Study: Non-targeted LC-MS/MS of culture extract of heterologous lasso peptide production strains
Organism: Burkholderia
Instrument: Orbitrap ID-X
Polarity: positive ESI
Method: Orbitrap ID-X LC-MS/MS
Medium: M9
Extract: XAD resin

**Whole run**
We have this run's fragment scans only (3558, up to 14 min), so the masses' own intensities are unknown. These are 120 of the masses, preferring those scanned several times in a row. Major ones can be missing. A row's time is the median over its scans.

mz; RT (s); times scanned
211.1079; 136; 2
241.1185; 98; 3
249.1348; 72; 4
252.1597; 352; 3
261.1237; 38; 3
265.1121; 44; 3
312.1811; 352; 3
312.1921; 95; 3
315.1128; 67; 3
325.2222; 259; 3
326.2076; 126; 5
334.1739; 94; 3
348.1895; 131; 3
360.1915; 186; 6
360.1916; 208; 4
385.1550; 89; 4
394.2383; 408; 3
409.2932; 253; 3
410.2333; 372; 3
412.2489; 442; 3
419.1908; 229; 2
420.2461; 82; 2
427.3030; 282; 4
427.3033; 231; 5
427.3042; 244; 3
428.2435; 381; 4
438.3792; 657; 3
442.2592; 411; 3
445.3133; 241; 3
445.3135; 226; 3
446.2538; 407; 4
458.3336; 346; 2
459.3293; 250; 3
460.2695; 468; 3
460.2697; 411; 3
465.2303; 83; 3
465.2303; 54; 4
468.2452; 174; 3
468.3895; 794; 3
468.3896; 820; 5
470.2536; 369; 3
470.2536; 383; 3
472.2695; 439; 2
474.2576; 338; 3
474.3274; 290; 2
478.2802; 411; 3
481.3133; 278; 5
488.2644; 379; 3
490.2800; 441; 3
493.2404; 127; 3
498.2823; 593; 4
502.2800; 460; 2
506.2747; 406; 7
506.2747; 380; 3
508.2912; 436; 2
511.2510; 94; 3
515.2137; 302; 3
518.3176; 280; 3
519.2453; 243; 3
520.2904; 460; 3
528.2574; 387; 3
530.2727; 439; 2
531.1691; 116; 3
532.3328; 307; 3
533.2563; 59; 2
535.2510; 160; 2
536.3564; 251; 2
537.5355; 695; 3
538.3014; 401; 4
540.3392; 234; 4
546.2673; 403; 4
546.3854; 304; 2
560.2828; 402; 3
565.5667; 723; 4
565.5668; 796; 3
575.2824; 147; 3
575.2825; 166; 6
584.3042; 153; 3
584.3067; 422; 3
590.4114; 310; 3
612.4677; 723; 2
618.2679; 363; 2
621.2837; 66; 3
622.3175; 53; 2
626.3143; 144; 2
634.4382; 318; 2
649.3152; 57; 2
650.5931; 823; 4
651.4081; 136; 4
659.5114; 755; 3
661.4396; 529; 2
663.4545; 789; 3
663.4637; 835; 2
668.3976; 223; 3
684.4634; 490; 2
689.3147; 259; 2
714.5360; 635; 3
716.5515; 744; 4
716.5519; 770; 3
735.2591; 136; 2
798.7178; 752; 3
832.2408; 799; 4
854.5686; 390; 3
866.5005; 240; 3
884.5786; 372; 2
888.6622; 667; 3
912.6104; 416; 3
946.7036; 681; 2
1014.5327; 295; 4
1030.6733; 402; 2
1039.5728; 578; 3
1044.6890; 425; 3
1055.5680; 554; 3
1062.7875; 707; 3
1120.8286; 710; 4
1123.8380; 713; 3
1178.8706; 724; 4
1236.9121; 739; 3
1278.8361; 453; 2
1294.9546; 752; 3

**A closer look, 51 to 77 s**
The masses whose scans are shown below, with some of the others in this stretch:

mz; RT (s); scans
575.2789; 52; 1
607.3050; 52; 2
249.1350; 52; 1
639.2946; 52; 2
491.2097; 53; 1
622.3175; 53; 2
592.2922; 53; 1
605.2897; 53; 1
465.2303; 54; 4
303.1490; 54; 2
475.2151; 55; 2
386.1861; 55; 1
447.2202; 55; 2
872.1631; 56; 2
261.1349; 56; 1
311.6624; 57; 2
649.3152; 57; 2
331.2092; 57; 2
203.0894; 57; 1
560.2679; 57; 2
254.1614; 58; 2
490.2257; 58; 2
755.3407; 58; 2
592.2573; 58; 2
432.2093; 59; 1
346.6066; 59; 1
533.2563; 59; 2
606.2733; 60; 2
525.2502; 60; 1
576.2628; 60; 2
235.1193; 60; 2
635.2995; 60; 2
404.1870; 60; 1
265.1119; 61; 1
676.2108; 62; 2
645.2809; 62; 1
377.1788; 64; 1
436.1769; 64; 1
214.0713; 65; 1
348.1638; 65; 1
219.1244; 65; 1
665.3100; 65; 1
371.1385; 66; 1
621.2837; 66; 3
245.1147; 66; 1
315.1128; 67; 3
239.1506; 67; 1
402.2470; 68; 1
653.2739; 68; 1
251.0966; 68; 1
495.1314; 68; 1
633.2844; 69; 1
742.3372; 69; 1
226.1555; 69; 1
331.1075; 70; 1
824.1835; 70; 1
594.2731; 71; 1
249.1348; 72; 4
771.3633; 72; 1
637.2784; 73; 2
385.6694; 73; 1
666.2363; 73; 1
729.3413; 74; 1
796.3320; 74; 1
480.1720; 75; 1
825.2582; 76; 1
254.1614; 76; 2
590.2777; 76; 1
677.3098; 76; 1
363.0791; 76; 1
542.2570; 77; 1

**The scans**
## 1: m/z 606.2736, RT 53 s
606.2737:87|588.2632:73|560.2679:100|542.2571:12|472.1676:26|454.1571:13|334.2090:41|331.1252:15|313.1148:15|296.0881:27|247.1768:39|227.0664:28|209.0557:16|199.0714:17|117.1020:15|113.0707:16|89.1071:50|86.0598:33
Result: C23H40N7O12+; most likely C23H39N7O12 as [M+H]+. No structure assigned.
Structure candidates for C23H39N7O12 [M+H]+, most likely first:
- NCCCCNC(=O)C(CCCN(O)C=O)NC(=O)C(CO)NC(=O)C(NC(=O)C(CCC=O)NC=O)C(O)C(=O)O (in silico) 0.14
- other 0.86

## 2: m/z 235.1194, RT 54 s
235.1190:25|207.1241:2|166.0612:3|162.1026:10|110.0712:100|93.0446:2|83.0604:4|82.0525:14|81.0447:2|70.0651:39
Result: Marker ions: 110.0712 histidine immonium, 70.0651 pyrrolinium (proline/pyrrolidine immonium). [M+H]+ of Cyclo(his-pro) (C11H14N4O2); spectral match. O=C1NC(Cc2cnc[nH]2)C(=O)N2CCCC12. Class: Organic acids and derivatives > Carboxylic acids and derivatives.

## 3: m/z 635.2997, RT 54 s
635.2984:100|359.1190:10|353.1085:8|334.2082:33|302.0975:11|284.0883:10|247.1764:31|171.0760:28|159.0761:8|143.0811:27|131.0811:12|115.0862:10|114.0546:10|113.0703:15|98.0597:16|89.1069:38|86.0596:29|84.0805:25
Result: Fragment formulas: 334.2082 C13H28N5O5+, 89.1069 C4H13N2+. C24H43N8O12+; most likely C24H42N8O12 as [M+H]+. No structure assigned.
Structure candidates for C24H42N8O12 [M+H]+, most likely first:
- NCCCCNC(=O)C(CCCN(O)C=O)NC(=O)C(CO)NC(=O)C(NC(=O)C(CCCNC=O)NC=O)C(O)C(=O)O (in silico) 0.16
- other 0.84

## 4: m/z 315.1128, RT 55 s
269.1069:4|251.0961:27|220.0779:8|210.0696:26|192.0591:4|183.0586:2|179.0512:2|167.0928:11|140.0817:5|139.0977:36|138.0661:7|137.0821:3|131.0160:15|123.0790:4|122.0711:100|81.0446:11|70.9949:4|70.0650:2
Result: Ion formula probably C12H19N4O4S+.
Structure candidates for C12H18N4O4S [M+H]+, most likely first:
- CC(=C(CCO)S(=O)O)N(C=O)Cc1cnc(C)nc1N 0.12
- other 0.88

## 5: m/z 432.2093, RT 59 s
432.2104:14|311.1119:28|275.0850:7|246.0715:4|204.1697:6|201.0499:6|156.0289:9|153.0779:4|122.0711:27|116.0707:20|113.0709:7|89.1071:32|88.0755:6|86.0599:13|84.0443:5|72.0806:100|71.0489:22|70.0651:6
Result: Ion formula probably C17H30N5O8+. Another ion of the same compound would help confirm this.

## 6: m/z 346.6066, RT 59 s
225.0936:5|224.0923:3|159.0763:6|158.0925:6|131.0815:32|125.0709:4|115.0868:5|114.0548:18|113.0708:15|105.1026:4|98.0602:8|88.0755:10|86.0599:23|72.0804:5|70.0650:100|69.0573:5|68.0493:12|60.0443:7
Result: Small ions: 131.0815 C5H11N2O2+, 114.0548 C5H8NO2+, 113.0708 C5H9N2O+, 86.0599 C4H8NO+, 70.0650 C4H8N+. Commonly read as 70.0650 (proline immonium), though other structures fit.

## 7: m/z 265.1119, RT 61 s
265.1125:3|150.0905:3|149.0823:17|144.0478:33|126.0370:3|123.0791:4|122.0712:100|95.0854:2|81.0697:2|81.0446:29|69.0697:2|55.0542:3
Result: Assigned product ions: 144.0478 C6H10NOS+, 122.0712 C6H8N3+, 81.0446 C4H5N2+. Ion formula C12H17N4OS+; adduct and structure open. Likely class: Diazines.

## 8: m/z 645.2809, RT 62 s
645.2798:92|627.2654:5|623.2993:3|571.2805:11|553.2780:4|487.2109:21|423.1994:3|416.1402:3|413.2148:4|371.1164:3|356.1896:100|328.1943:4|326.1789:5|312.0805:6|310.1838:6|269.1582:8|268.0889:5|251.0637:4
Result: C23H42N8NaO12+; most likely C23H42N8O12 as [M+Na]+. No structure assigned. Another ion of the same compound would help confirm this.

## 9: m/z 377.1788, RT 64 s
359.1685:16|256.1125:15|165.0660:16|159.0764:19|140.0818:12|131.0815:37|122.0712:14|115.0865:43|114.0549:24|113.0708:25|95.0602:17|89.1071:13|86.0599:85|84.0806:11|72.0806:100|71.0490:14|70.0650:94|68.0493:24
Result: Mass differences fit H2O to 359.1685. Small ions: 131.0815 C5H11N2O2+, 115.0865 C5H11N2O+, 86.0599 C4H8NO+, 72.0806 C4H10N+, 70.0650 C4H8N+. Commonly read as 70.0650 (proline immonium), though other structures fit.

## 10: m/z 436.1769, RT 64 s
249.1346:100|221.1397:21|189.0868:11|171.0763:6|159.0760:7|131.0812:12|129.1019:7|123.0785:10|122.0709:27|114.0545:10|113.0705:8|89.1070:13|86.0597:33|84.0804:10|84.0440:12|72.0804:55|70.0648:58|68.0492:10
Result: Tentative formulas, best first: C26H22N5O2+ 0.24. Small ions: 122.0709 C6H8N3+, 89.1070 C4H13N2+, 86.0597 C4H8NO+, 72.0804 C4H10N+, 70.0648 C4H8N+. Commonly read as 70.0648 (proline immonium), though other structures fit.

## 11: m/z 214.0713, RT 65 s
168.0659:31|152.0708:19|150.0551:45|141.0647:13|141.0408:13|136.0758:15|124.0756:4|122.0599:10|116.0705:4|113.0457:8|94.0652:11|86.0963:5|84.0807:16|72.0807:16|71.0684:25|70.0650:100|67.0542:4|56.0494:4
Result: C9H12NO5+; most likely C9H11NO5 as [M+H]+. No structure assigned.
Structure candidates for C9H11NO5 [M+H]+, most likely first:
- 2-[3-hydroxy-4,5-bis(hydroxymethyl)-2-pyridinyl]acetic acid, O=C(O)Cc1ncc(CO)c(CO)c1O 0.08
- Cc1ncc(CO)c(C(O)C(=O)O)c1O 0.06
- droxidopa, NC(C(=O)O)C(O)c1ccc(O)c(O)c1 0.05
- other 0.81

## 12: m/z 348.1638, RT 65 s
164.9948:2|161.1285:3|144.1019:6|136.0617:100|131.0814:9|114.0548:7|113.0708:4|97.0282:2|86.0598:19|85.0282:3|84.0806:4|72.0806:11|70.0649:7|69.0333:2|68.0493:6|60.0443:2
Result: Small ions: 136.0617 C5H6N5+, 131.0814 C5H11N2O2+, 86.0598 C4H8NO+, 72.0806 C4H10N+, 70.0649 C4H8N+. Commonly read as 136.0617 (protonated adenine), though other structures fit.

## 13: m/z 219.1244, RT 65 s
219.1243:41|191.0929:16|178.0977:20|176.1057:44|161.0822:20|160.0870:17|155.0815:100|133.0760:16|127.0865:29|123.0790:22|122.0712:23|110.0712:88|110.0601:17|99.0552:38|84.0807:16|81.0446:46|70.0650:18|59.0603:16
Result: Ion formula probably C11H15N4O+.

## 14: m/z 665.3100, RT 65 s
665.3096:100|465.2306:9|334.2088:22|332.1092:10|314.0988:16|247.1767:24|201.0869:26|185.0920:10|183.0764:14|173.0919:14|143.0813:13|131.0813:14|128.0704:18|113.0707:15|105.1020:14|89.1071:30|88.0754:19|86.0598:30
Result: C25H45N8O13+; most likely C25H44N8O13 as [M+H]+. No structure assigned.

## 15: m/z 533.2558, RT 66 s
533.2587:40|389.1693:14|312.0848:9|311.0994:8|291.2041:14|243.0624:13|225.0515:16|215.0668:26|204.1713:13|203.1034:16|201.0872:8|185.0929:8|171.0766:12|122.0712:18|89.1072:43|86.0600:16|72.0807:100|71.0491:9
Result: C21H37N6O10+; most likely C21H36N6O10 as [M+H]+. No structure assigned. Likely class: Carboxylic acids and derivatives. A better scan would help confirm this.
Structure candidates for C21H36N6O10 [M+H]+, most likely first:
- CC(N)C(=O)NC(CCC(=O)NC(CCCC(N)C(=O)O)C(=O)NC(C)C(=O)NC(C)C(=O)O)C(=O)O 0.47
- other 0.53

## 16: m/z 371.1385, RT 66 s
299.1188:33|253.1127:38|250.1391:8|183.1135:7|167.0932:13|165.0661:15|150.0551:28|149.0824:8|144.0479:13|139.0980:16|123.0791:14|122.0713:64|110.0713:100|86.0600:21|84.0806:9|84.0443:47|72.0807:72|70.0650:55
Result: Tentative formulas, best first: C18H20ClN6O+ 0.38; C15H23N4O5S+ 0.27. Small ions: 122.0713 C6H8N3+, 110.0713 C5H8N3+, 84.0443 C4H6NO+, 72.0807 C4H10N+, 70.0650 C4H8N+. Commonly read as 110.0713 (histidine immonium), 84.0443 (glutamate or glutamine fragment), 70.0650 (proline immonium), though other structures fit.

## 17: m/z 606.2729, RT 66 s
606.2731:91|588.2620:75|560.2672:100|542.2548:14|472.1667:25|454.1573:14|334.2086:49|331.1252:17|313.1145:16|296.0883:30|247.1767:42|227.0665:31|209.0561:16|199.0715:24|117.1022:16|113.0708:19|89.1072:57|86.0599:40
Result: Fragments: 588.2620 C23H38N7O11+, 560.2672 C22H38N7O10+, 89.1072 C4H13N2+. C23H40N7O12+; most likely C23H39N7O12 as [M+H]+. No structure assigned.
Structure candidates for C23H39N7O12 [M+H]+, most likely first:
- NCCCCNC(=O)C(CCCN(O)C=O)NC(=O)C(CO)NC(=O)C(NC(=O)C(CCC=O)NC=O)C(O)C(=O)O (in silico) 0.14
- other 0.86

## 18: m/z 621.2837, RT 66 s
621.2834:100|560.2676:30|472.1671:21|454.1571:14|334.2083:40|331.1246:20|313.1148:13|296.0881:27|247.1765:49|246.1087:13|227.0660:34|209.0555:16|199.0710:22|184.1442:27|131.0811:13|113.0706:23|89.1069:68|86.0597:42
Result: Assigned ions: 247.1765 C10H23N4O3+, 89.1069 C4H13N2+, 86.0597 C4H8NO+. C23H41N8O12+; most likely C23H40N8O12 as [M+H]+. No structure assigned.

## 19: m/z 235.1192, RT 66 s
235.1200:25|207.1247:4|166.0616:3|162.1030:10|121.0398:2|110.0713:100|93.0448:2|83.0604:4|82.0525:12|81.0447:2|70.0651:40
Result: Diagnostic: 110.0713 histidine immonium, 70.0651 pyrrolinium (proline/pyrrolidine immonium). [M+H]+, C11H14N4O2, O=C1NC(Cc2cnc[nH]2)C(=O)N2CCCC12, Cyclo(his-pro) [level 2]. Class: Carboxylic acids and derivatives.

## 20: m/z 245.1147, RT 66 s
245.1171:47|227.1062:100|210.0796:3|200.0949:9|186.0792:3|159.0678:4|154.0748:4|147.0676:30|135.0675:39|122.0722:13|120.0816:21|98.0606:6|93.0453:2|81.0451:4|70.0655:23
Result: Assigned ions: 120.0816 C8H10N+, 98.0606 C5H8NO+, 70.0655 C4H8N+. C11H13N6O+; most likely C11H12N6O as [M+H]+. No structure assigned.

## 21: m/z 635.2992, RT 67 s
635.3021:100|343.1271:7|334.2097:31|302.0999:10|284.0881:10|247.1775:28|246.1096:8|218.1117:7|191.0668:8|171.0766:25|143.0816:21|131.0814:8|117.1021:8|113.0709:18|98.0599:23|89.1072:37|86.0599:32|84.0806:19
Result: C24H43N8O12+; most likely C24H42N8O12 as [M+H]+. No structure assigned.
Structure candidates for C24H42N8O12 [M+H]+, most likely first:
- NCCCCNC(=O)C(CCCN(O)C=O)NC(=O)C(CO)NC(=O)C(NC(=O)C(CCCNC=O)NC=O)C(O)C(=O)O (in silico) 0.16
- other 0.84

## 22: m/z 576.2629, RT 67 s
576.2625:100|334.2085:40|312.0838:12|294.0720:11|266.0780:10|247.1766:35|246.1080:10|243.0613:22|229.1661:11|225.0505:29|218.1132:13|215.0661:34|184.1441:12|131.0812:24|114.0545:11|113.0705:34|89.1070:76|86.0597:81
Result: Assigned product ions: 334.2085 C13H28N5O5+, 247.1766 C10H23N4O3+, 89.1070 C4H13N2+, 86.0597 C4H8NO+. C22H38N7O11+; most likely C22H37N7O11 as [M+H]+. No structure assigned.

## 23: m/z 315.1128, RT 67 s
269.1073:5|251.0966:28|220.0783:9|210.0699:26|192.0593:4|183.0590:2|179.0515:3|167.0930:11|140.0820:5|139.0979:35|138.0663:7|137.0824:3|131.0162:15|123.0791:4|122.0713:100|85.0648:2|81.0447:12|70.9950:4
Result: Fragments: 251.0966 C11H15N4OS+, 210.0699 C9H12N3OS+, 139.0979 C6H11N4+, 131.0162 C5H7O2S+, 122.0713 C6H8N3+, 81.0447 C4H5N2+. Ion formula probably C12H19N4O4S+.
Structure candidates for C12H18N4O4S [M+H]+, most likely first:
- CC(=C(CCO)S(=O)O)N(C=O)Cc1cnc(C)nc1N 0.12
- other 0.88

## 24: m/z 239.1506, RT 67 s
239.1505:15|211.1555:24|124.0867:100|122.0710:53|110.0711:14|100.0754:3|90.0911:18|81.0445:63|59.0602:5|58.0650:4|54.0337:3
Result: Ion formula C11H19N4O2+; adduct and structure open.

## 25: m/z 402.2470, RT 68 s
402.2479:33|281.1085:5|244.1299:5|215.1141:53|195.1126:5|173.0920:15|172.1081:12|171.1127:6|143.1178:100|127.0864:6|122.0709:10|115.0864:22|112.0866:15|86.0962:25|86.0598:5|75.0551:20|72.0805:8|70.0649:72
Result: Assigned ions: 215.1141 C8H15N4O3+, 143.1178 C7H15N2O+, 70.0649 C4H8N+. C16H32N7O5+; most likely C16H31N7O5 as [M+H]+. No structure assigned. Likely class: Polypeptides.

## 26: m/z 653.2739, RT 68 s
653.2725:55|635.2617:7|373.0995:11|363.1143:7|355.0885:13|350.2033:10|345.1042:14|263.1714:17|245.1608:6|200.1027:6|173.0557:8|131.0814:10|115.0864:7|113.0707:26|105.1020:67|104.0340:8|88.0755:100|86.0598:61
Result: Small ions: 131.0814 C5H11N2O2+, 113.0707 C5H9N2O+, 105.1020 C4H13N2O+, 88.0755 C4H10NO+, 86.0598 C4H8NO+.

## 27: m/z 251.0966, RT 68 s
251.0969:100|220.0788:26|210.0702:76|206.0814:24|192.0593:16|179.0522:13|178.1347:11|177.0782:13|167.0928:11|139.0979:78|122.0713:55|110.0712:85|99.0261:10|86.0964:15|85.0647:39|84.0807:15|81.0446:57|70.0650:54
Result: Ion formula probably C11H15N4OS+.

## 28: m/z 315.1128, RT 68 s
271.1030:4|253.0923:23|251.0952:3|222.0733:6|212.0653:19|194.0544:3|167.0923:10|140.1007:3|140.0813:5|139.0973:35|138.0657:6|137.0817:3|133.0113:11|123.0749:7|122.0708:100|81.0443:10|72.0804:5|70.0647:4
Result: Tentative formulas, best first: C12H19N4O4S+ 0.13. Small ions: 167.0923 C7H11N4O+, 139.0973 C6H11N4+, 138.0657 C6H8N3O+, 122.0708 C6H8N3+, 81.0443 C4H5N2+.

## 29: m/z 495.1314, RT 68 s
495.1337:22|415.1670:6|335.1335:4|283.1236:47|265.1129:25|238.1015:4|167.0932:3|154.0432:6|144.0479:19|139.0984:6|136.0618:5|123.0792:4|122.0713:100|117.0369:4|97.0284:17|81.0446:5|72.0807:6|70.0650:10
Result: Small ions: 122.0713 C6H8N3+, 97.0284 C5H5O2+, 72.0807 C4H10N+, 70.0650 C4H8N+.

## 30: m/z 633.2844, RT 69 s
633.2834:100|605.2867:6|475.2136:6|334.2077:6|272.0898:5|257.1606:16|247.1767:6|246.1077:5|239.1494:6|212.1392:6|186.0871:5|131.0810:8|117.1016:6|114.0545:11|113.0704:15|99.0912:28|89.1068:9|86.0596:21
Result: Ion formula probably C24H41N8O12+. Another ion of the same compound would help confirm this.

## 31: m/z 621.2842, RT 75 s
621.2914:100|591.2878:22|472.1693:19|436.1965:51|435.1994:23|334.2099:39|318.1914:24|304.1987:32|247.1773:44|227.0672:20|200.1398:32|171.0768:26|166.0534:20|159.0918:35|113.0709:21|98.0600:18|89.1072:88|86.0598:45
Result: Small ions: 159.0918 C10H11N2+, 113.0709 C5H9N2O+, 98.0600 C5H8NO+, 89.1072 C4H13N2+, 86.0598 C4H8NO+. Commonly read as 159.0918 (tryptophan immonium), though other structures fit.

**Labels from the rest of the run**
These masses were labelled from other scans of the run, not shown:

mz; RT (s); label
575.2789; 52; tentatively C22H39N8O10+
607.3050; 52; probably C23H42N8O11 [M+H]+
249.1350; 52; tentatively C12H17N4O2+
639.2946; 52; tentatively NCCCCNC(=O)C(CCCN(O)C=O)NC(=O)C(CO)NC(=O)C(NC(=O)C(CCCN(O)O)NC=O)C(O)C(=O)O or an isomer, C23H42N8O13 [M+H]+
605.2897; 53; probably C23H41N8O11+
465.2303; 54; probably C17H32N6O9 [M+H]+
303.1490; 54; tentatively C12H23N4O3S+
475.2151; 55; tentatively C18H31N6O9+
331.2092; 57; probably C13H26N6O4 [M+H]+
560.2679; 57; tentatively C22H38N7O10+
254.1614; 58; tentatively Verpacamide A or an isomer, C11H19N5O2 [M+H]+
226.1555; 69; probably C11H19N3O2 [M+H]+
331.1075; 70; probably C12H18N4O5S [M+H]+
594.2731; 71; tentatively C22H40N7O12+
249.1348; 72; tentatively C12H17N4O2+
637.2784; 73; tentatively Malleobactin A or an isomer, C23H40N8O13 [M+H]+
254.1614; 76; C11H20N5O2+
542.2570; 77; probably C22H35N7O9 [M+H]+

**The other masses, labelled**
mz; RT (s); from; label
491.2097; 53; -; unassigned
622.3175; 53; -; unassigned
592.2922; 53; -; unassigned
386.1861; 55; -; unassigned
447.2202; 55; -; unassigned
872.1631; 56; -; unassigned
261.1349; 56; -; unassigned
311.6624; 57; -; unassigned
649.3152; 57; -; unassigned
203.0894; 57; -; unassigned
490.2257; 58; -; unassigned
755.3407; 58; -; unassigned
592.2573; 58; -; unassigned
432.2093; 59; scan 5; tentatively C17H30N5O8+
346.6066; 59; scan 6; unassigned
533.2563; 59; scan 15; probably C21H36N6O10 [M+H]+
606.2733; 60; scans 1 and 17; probably C23H39N7O12 [M+H]+
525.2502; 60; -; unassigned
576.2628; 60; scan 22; probably C22H37N7O11 [M+H]+
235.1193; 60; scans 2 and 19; putatively Cyclo(his-pro), C11H14N4O2 [M+H]+
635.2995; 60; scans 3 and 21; probably C24H42N8O12 [M+H]+
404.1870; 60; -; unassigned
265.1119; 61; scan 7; C12H17N4OS+
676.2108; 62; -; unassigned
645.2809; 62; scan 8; probably C23H42N8O12 [M+Na]+
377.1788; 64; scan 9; unassigned
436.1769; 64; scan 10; unassigned
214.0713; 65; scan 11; probably C9H11NO5 [M+H]+
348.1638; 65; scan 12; unassigned
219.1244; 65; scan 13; tentatively C11H15N4O+
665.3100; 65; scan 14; probably C25H44N8O13 [M+H]+
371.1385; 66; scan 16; unassigned
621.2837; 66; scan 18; probably C23H40N8O12 [M+H]+
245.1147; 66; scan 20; probably C11H12N6O [M+H]+
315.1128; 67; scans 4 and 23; tentatively C12H19N4O4S+
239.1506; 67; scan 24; C11H19N4O2+
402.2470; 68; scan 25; probably C16H31N7O5 [M+H]+
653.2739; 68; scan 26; unassigned
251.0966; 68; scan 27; tentatively C11H15N4OS+
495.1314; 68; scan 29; unassigned
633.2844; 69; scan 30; tentatively C24H41N8O12+
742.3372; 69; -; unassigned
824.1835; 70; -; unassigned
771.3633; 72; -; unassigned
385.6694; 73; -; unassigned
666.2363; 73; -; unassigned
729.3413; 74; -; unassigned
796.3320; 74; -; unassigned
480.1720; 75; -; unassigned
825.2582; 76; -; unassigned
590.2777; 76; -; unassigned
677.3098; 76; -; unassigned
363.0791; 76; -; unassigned